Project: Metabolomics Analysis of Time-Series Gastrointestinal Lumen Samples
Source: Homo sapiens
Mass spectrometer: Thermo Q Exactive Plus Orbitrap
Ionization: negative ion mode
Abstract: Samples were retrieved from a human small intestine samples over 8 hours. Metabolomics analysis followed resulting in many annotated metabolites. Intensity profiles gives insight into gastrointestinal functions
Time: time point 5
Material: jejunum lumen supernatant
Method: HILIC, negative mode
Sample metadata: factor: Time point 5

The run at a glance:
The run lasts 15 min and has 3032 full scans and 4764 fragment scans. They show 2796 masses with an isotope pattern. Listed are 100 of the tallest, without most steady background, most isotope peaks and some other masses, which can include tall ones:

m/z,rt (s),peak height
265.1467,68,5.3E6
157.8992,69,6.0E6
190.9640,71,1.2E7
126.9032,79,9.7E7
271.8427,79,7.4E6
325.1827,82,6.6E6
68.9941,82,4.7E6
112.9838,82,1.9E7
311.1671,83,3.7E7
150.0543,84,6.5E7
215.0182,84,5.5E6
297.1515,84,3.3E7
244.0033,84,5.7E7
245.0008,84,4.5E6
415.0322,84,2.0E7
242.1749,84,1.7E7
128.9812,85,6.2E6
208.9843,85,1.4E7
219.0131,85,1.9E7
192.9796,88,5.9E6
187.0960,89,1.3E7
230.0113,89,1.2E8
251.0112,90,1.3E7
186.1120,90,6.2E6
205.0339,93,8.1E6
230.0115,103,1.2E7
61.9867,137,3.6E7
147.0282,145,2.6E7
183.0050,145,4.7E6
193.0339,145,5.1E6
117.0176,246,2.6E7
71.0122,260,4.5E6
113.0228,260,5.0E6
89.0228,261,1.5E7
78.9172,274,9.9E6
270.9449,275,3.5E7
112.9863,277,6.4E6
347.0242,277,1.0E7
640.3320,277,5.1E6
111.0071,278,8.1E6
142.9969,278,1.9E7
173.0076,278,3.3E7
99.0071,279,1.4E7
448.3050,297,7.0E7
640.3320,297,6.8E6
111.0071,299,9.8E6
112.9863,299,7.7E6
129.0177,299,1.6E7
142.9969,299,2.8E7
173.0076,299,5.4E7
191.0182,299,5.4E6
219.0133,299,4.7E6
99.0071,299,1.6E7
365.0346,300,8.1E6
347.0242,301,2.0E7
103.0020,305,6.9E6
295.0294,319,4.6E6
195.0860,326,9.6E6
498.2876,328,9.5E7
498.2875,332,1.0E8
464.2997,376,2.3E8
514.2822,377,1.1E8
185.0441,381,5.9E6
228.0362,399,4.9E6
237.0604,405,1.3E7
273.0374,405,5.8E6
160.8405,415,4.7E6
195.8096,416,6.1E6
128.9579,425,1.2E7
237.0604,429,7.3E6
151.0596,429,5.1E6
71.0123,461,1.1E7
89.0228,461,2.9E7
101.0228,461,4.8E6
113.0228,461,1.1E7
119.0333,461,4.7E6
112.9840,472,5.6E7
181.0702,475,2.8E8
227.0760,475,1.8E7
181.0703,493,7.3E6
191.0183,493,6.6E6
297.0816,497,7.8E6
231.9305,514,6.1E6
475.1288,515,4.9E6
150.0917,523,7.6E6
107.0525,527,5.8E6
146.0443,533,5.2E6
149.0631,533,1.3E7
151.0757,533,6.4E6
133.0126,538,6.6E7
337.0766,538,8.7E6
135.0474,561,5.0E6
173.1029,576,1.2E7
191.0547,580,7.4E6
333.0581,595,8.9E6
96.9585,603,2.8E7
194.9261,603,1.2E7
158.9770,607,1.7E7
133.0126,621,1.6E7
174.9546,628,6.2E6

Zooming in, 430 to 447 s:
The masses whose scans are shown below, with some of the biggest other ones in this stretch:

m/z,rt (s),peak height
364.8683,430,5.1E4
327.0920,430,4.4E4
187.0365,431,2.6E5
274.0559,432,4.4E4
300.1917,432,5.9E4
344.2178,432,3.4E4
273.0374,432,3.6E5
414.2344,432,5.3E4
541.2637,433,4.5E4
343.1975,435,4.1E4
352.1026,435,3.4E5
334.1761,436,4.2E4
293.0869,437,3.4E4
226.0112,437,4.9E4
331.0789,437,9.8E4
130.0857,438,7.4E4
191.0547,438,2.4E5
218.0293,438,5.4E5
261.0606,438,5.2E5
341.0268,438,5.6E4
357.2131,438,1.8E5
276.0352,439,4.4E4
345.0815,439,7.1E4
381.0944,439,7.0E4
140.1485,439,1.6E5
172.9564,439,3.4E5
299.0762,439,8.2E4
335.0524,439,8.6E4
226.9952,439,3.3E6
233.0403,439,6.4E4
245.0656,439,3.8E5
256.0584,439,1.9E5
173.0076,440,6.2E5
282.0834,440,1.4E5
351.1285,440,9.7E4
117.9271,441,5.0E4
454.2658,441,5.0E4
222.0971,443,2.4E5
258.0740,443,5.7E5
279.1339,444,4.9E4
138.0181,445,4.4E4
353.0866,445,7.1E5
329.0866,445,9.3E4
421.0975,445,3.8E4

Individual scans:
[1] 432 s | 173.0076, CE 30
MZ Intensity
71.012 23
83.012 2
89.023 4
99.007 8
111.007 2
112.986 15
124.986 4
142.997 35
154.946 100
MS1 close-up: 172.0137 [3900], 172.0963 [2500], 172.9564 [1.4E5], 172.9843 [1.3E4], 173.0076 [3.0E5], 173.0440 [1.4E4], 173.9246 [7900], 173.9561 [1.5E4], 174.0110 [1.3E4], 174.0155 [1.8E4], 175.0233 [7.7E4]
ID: Composition C6H5O6-; not identified further. Much of the strong signal is not assigned to this ion.

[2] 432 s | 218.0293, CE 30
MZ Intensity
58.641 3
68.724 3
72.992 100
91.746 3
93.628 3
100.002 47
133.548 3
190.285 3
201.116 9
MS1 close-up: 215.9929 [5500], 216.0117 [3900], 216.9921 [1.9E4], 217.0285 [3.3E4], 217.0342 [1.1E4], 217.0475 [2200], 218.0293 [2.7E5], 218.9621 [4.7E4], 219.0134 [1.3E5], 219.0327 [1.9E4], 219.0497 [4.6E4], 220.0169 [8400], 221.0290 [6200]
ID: Best ion formula, uncertain: C7H8NO7-. (p = 0.88).
Peak assignments:
  72.992 C2HO3- loss of C5H7NO4
  100.002 C3H2NO3- loss of C4H6O4

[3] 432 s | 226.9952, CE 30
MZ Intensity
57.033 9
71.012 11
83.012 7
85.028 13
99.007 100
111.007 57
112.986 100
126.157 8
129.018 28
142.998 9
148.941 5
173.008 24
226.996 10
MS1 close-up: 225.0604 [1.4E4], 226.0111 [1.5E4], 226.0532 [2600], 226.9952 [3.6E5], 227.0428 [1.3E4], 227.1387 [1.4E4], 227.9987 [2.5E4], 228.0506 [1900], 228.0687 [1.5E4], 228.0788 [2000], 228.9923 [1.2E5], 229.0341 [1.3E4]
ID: Ion C6H8ClO7-, likely [M-H]- of C6H9ClO7; structure open. (p = 0.81).
Peak assignments:
  57.033 C3H5O- loss of C3H3ClO6
  71.012 C3H3O2- loss of C3H5ClO5
  83.012 C4H3O2- loss of C2H5ClO5
  85.028 C4H5O2- loss of C2H3ClO5
  99.007 C4H3O3- loss of C2H5ClO4
  111.007 C5H3O3-
  112.986 C4HO4-
  129.018 C5H5O4- loss of CH3ClO3
  142.998 C5H3O5-
  173.008 C6H5O6-
  226.996 precursor
Possible structures (probability):
  O=C1OC(C(O)CO)C2(O)OC12O as [M+Cl]-, p=0.08
  5-[(1S)-1,2-dihydroxyethyl]-4-hydroperoxyoxolane-2,3-dione, O=C1OC(C(O)CO)C(OO)C1=O as [M+Cl]-, p=0.07
  5-[(1S)-1,2-dihydroxyethyl]-3,3-dihydroxyoxolane-2,4-dione, O=C1OC(C(O)CO)C(=O)C1(O)O as [M+Cl]-, p=0.06
  O=C(O)C(O)C(O)C(Cl)C(O)C(=O)O as [M-H]- (in silico), p=0.04
  something else, p=0.75

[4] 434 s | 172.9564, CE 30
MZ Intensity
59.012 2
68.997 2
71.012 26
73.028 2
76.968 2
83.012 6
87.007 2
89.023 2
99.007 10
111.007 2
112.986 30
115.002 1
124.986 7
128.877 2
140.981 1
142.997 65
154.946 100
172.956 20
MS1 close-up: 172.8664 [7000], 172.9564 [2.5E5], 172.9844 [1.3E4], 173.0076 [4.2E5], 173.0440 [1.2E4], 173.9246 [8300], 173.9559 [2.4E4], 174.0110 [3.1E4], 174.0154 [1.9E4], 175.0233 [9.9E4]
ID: Reads as inorganic or metal-containing ion. (p = 0.80) The spectrum may be mixed.

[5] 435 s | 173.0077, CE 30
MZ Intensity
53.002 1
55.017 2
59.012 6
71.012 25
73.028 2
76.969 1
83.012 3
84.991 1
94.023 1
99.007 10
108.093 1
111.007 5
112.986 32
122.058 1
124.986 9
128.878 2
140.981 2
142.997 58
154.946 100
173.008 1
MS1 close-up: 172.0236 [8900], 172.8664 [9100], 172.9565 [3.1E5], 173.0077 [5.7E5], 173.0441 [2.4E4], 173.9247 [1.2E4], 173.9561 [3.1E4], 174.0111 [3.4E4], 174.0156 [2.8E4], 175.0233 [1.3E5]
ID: Composition C6H5O6-; not identified further. (p = 1.00).
Peak assignments:
  59.012 C2H3O2- loss of C4H2O4
  71.012 C3H3O2- loss of C3H2O4
  99.007 C4H3O3- loss of C2H2O3
  111.007 C5H3O3- loss of CH2O3
  112.986 C4HO4- loss of C2H4O2
  142.997 C5H3O5- loss of CH2O
  173.008 precursor

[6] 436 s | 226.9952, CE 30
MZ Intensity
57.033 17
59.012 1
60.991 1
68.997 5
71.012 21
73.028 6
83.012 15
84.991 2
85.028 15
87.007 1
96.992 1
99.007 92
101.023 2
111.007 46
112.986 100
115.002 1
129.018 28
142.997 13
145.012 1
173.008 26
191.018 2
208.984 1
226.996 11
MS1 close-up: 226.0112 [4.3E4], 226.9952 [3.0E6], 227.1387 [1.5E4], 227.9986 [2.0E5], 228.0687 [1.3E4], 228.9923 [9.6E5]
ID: Ion C6H8ClO7-, likely [M-H]- of C6H9ClO7; structure open. (p = 0.81).
Peak assignments:
  57.033 C3H5O- loss of C3H3ClO6
  68.997 C3HO2- loss of C3H7ClO5
  71.012 C3H3O2- loss of C3H5ClO5
  73.028 C3H5O2- loss of C3H3ClO5
  83.012 C4H3O2- loss of C2H5ClO5
  85.028 C4H5O2- loss of C2H3ClO5
  99.007 C4H3O3- loss of C2H5ClO4
  111.007 C5H3O3-
  112.986 C4HO4-
  129.018 C5H5O4- loss of CH3ClO3
  142.997 C5H3O5-
  173.008 C6H5O6-
  226.996 precursor
Possible structures (probability):
  O=C1OC(C(O)CO)C2(O)OC12O as [M+Cl]-, p=0.08
  5-[(1S)-1,2-dihydroxyethyl]-4-hydroperoxyoxolane-2,3-dione, O=C1OC(C(O)CO)C(OO)C1=O as [M+Cl]-, p=0.07
  5-[(1S)-1,2-dihydroxyethyl]-3,3-dihydroxyoxolane-2,4-dione, O=C1OC(C(O)CO)C(=O)C1(O)O as [M+Cl]-, p=0.06
  O=C(O)C(O)C(O)C(Cl)C(O)C(=O)O as [M-H]- (in silico), p=0.04
  something else, p=0.75

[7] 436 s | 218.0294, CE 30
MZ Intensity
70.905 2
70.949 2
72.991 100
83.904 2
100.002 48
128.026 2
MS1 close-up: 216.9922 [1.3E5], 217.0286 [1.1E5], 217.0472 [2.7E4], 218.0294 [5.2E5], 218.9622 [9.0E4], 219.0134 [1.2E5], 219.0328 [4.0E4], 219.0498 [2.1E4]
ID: Best ion formula, uncertain: C7H8NO7-. This scan alone may not settle the call. (p = 0.86).
Peak assignments:
  72.991 C2HO3- loss of C5H7NO4
  100.002 C3H2NO3- loss of C4H6O4

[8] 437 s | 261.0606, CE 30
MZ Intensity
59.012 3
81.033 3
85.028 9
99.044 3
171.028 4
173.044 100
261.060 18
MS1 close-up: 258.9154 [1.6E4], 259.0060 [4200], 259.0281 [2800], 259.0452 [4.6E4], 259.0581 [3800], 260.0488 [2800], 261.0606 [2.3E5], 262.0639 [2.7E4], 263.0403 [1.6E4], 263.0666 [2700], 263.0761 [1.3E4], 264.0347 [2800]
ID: Composition C10H13O8-; not identified further. This ion alone may not settle the call. (p = 0.93).
Peak assignments:
  85.028 C4H5O2- loss of C6H8O6
  173.044 C7H9O5- loss of C3H4O3
  261.060 precursor

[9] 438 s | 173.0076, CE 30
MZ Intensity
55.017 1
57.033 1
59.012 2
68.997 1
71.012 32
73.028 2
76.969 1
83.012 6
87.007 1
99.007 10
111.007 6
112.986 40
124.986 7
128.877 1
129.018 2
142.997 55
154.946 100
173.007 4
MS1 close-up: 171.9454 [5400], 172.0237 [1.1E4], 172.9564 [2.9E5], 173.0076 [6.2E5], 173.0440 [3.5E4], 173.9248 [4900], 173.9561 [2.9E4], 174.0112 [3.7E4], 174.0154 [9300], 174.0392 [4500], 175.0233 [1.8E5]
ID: Putatively Dehydroascorbic acid (C6H6O6, [M-H]-): O=C1OC(C(O)CO)C(=O)C1=O.
Peak assignments:
  55.017 C3H3O- loss of C3H2O5
  57.033 C3H5O- loss of C3O5
  59.012 C2H3O2- acetate or sugar cross-ring ion
  68.997 C3HO2- loss of C3H4O4
  71.012 C3H3O2- loss of C3H2O4
  73.028 C3H5O2- loss of C3O4
  83.012 C4H3O2- loss of C2H2O4
  87.007 C3H3O3- loss of C3H2O3
  99.007 C4H3O3- loss of C2H2O3
  111.007 C5H3O3- loss of CH2O3
  112.986 C4HO4- (piece *C1OC(=O)C(=O)C1=O)
  129.018 C5H5O4- loss of CO2
  142.997 C5H3O5- loss of CH2O
  173.007 precursor

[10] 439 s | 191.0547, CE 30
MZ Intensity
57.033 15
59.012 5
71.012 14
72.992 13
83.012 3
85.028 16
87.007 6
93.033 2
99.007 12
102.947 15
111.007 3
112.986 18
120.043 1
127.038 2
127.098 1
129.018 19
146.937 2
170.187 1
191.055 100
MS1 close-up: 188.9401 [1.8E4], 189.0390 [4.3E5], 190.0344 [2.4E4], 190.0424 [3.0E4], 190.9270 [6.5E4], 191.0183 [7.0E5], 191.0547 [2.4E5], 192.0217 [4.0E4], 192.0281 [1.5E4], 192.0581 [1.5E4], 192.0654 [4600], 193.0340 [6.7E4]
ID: Composition C7H11O6-; not identified further. (p = 0.99).
Peak assignments:
  57.033 C3H5O- loss of C4H6O5
  59.012 C2H3O2- loss of C5H8O4
  71.012 C3H3O2- loss of C4H8O4
  72.992 C2HO3- loss of C5H10O3
  83.012 C4H3O2- loss of C3H8O4
  85.028 C4H5O2- loss of C3H6O4
  87.007 C3H3O3- loss of C4H8O3
  93.033 C6H5O-
  99.007 C4H3O3- loss of C3H8O3
  111.007 C5H3O3-
  112.986 C4HO4-
  127.038 C6H7O3- loss of CH2O2 + H2O
  129.018 C5H5O4- loss of C2H6O2
  191.055 precursor

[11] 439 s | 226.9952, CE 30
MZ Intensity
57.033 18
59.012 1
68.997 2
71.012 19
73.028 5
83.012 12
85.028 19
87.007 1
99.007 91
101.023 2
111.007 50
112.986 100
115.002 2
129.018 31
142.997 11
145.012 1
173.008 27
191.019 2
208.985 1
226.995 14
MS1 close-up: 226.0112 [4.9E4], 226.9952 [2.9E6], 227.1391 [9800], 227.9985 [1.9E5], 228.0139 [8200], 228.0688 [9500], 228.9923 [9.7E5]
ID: Ion C6H8ClO7-, likely [M-H]- of C6H9ClO7; structure open. (p = 0.81).
Peak assignments:
  57.033 C3H5O- loss of C3H3ClO6
  71.012 C3H3O2- loss of C3H5ClO5
  73.028 C3H5O2- loss of C3H3ClO5
  83.012 C4H3O2- loss of C2H5ClO5
  85.028 C4H5O2- loss of C2H3ClO5
  99.007 C4H3O3- loss of C2H5ClO4
  111.007 C5H3O3-
  112.986 C4HO4-
  129.018 C5H5O4- loss of CH3ClO3
  142.997 C5H3O5-
  173.008 C6H5O6-
  226.995 precursor
Possible structures (probability):
  O=C1OC(C(O)CO)C2(O)OC12O as [M+Cl]-, p=0.08
  5-[(1S)-1,2-dihydroxyethyl]-4-hydroperoxyoxolane-2,3-dione, O=C1OC(C(O)CO)C(OO)C1=O as [M+Cl]-, p=0.07
  5-[(1S)-1,2-dihydroxyethyl]-3,3-dihydroxyoxolane-2,4-dione, O=C1OC(C(O)CO)C(=O)C1(O)O as [M+Cl]-, p=0.06
  O=C(O)C(O)C(O)C(Cl)C(O)C(=O)O as [M-H]- (in silico), p=0.04
  something else, p=0.75

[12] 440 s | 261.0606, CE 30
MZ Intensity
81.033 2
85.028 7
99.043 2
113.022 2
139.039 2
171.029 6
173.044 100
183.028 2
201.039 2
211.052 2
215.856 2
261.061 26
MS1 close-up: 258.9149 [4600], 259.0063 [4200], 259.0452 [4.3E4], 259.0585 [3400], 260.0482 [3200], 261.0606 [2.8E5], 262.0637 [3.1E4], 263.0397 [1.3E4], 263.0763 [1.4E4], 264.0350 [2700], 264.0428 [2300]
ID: Composition C10H13O8-; not identified further. This ion alone may not settle the call. (p = 0.91).
Peak assignments:
  85.028 C4H5O2- loss of C6H8O6
  171.029 C7H7O5- loss of C3H6O3
  173.044 C7H9O5- loss of C3H4O3
  261.061 precursor

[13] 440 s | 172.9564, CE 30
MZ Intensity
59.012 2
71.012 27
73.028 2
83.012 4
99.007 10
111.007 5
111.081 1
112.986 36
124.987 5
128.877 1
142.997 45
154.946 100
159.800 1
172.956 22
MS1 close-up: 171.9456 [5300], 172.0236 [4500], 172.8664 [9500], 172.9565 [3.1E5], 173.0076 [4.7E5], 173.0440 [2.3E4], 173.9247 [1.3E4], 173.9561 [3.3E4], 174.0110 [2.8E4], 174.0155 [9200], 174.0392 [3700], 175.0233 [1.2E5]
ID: Reads as inorganic or metal-containing ion. (p = 0.80) The spectrum may be mixed.

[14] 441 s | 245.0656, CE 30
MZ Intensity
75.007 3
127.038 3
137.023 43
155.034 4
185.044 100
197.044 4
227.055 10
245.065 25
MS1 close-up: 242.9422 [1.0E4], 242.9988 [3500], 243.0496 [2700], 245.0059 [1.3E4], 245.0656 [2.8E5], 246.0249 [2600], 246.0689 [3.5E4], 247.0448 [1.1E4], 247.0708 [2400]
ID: Composition C10H13O7-; not identified further. (p = 0.99).
Peak assignments:
  137.023 C7H5O3- loss of C3H8O4
  185.044 C8H9O5- loss of C2H4O2
  197.044 C9H9O5- loss of CH4O2
  227.055 C10H11O6- loss of H2O
  245.065 precursor

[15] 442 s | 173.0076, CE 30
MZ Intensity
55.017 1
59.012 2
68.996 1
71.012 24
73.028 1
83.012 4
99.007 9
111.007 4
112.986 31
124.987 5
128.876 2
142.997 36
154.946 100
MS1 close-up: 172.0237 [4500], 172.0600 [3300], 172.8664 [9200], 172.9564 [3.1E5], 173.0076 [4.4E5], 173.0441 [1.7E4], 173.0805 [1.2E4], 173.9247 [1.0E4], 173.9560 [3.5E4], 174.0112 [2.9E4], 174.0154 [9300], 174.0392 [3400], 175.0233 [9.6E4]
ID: Composition C6H5O6-; not identified further.

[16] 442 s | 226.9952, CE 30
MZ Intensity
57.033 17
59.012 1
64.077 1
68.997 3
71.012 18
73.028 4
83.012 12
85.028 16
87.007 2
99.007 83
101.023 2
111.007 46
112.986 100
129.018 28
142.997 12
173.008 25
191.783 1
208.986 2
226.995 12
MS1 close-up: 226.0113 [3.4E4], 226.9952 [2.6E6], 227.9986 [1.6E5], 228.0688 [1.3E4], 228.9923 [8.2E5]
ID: Ion C6H8ClO7-, likely [M-H]- of C6H9ClO7; structure open. (p = 0.81).
Peak assignments:
  57.033 C3H5O- loss of C3H3ClO6
  71.012 C3H3O2- loss of C3H5ClO5
  73.028 C3H5O2- loss of C3H3ClO5
  83.012 C4H3O2- loss of C2H5ClO5
  85.028 C4H5O2- loss of C2H3ClO5
  99.007 C4H3O3- loss of C2H5ClO4
  111.007 C5H3O3-
  112.986 C4HO4-
  129.018 C5H5O4- loss of CH3ClO3
  142.997 C5H3O5-
  173.008 C6H5O6-
  226.995 precursor
Possible structures (probability):
  O=C1OC(C(O)CO)C2(O)OC12O as [M+Cl]-, p=0.08
  5-[(1S)-1,2-dihydroxyethyl]-4-hydroperoxyoxolane-2,3-dione, O=C1OC(C(O)CO)C(OO)C1=O as [M+Cl]-, p=0.07
  5-[(1S)-1,2-dihydroxyethyl]-3,3-dihydroxyoxolane-2,4-dione, O=C1OC(C(O)CO)C(=O)C1(O)O as [M+Cl]-, p=0.06
  O=C(O)C(O)C(O)C(Cl)C(O)C(=O)O as [M-H]- (in silico), p=0.04
  something else, p=0.75

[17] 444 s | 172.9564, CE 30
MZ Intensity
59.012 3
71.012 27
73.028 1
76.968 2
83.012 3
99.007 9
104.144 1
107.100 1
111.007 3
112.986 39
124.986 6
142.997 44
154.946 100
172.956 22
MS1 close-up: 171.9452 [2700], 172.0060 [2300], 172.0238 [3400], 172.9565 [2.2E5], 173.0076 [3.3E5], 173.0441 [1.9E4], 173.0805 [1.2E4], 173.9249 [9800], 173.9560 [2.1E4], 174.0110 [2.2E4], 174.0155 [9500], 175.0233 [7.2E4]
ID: Reads as inorganic or metal-containing ion. (p = 0.80) The spectrum may be mixed.

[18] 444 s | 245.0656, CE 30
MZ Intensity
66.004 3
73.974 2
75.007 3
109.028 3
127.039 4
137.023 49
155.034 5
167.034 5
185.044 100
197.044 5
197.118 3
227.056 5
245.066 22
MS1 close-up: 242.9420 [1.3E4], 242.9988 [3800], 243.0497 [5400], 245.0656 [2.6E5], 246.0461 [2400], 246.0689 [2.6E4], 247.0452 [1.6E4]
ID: Composition C10H13O7-; not identified further. (p = 0.99).
Peak assignments:
  127.039 C6H7O3- loss of C4H6O4
  137.023 C7H5O3- loss of C3H8O4
  155.034 C7H7O4- loss of C3H6O3
  167.034 C8H7O4- loss of C2H6O3
  185.044 C8H9O5- loss of C2H4O2
  197.044 C9H9O5- loss of CH4O2
  227.056 C10H11O6- loss of H2O
  245.066 precursor

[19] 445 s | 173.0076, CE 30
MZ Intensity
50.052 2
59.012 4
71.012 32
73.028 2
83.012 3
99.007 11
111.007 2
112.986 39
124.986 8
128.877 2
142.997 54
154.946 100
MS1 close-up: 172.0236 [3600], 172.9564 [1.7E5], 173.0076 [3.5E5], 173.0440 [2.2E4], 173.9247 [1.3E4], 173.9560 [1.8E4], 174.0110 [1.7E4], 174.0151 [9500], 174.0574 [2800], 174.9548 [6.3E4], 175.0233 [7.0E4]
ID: Composition C6H5O6-; not identified further. (p = 1.00).
Peak assignments:
  71.012 C3H3O2- loss of C3H2O4
  99.007 C4H3O3- loss of C2H2O3
  112.986 C4HO4- loss of C2H4O2
  142.997 C5H3O5- loss of CH2O

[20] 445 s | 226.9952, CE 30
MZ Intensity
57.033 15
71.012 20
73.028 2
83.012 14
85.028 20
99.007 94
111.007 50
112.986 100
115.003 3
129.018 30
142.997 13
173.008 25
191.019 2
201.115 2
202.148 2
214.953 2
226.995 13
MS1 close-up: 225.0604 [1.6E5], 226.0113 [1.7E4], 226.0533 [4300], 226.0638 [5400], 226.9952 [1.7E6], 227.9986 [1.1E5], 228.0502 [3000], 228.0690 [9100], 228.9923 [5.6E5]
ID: Ion C6H8ClO7-, likely [M-H]- of C6H9ClO7; structure open. (p = 0.81).
Peak assignments:
  57.033 C3H5O- loss of C3H3ClO6
  71.012 C3H3O2- loss of C3H5ClO5
  83.012 C4H3O2- loss of C2H5ClO5
  85.028 C4H5O2- loss of C2H3ClO5
  99.007 C4H3O3- loss of C2H5ClO4
  111.007 C5H3O3-
  112.986 C4HO4-
  129.018 C5H5O4- loss of CH3ClO3
  142.997 C5H3O5-
  173.008 C6H5O6-
  226.995 precursor
Possible structures (probability):
  O=C1OC(C(O)CO)C2(O)OC12O as [M+Cl]-, p=0.08
  5-[(1S)-1,2-dihydroxyethyl]-4-hydroperoxyoxolane-2,3-dione, O=C1OC(C(O)CO)C(OO)C1=O as [M+Cl]-, p=0.07
  5-[(1S)-1,2-dihydroxyethyl]-3,3-dihydroxyoxolane-2,4-dione, O=C1OC(C(O)CO)C(=O)C1(O)O as [M+Cl]-, p=0.06
  O=C(O)C(O)C(O)C(Cl)C(O)C(=O)O as [M-H]- (in silico), p=0.04
  something else, p=0.75

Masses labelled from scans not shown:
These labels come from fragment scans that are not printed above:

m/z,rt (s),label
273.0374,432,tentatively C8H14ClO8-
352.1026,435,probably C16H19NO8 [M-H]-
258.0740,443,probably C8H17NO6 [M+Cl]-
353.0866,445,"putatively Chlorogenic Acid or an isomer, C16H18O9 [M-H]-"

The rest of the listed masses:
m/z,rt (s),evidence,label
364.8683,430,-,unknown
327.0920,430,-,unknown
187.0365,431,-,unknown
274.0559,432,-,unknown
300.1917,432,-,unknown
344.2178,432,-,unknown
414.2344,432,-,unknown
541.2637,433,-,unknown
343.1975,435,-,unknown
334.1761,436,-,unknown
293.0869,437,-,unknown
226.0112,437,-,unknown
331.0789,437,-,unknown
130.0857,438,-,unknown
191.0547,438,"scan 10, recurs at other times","C7H11O6- (perhaps background, or a peak's tail)"
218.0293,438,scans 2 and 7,tentatively C7H8NO7-
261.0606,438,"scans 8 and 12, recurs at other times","probably C10H13O8- (perhaps background, or a peak's tail)"
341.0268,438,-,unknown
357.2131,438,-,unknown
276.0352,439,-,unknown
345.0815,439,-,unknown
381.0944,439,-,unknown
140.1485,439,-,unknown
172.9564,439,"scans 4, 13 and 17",probably an inorganic or metal-containing ion
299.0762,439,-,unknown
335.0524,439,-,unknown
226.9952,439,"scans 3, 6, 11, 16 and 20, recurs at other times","probably C6H9ClO7 [M-H]- (perhaps background, or a peak's tail)"
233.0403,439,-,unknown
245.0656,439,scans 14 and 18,C10H13O7-
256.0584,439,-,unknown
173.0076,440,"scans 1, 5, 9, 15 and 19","putatively Dehydroascorbic acid, C6H6O6 [M-H]-"
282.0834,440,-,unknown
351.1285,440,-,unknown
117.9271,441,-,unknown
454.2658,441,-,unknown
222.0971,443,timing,probably [M-H]- of the molecule that gives 258.0740 (C8H17NO6)
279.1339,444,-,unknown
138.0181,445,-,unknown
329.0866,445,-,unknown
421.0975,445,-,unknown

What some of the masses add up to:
- At 443 s, 2 masses probably come from one molecule, C8H17NO6: 258.0740 [M+Cl]- and 222.0971 [M-H]-.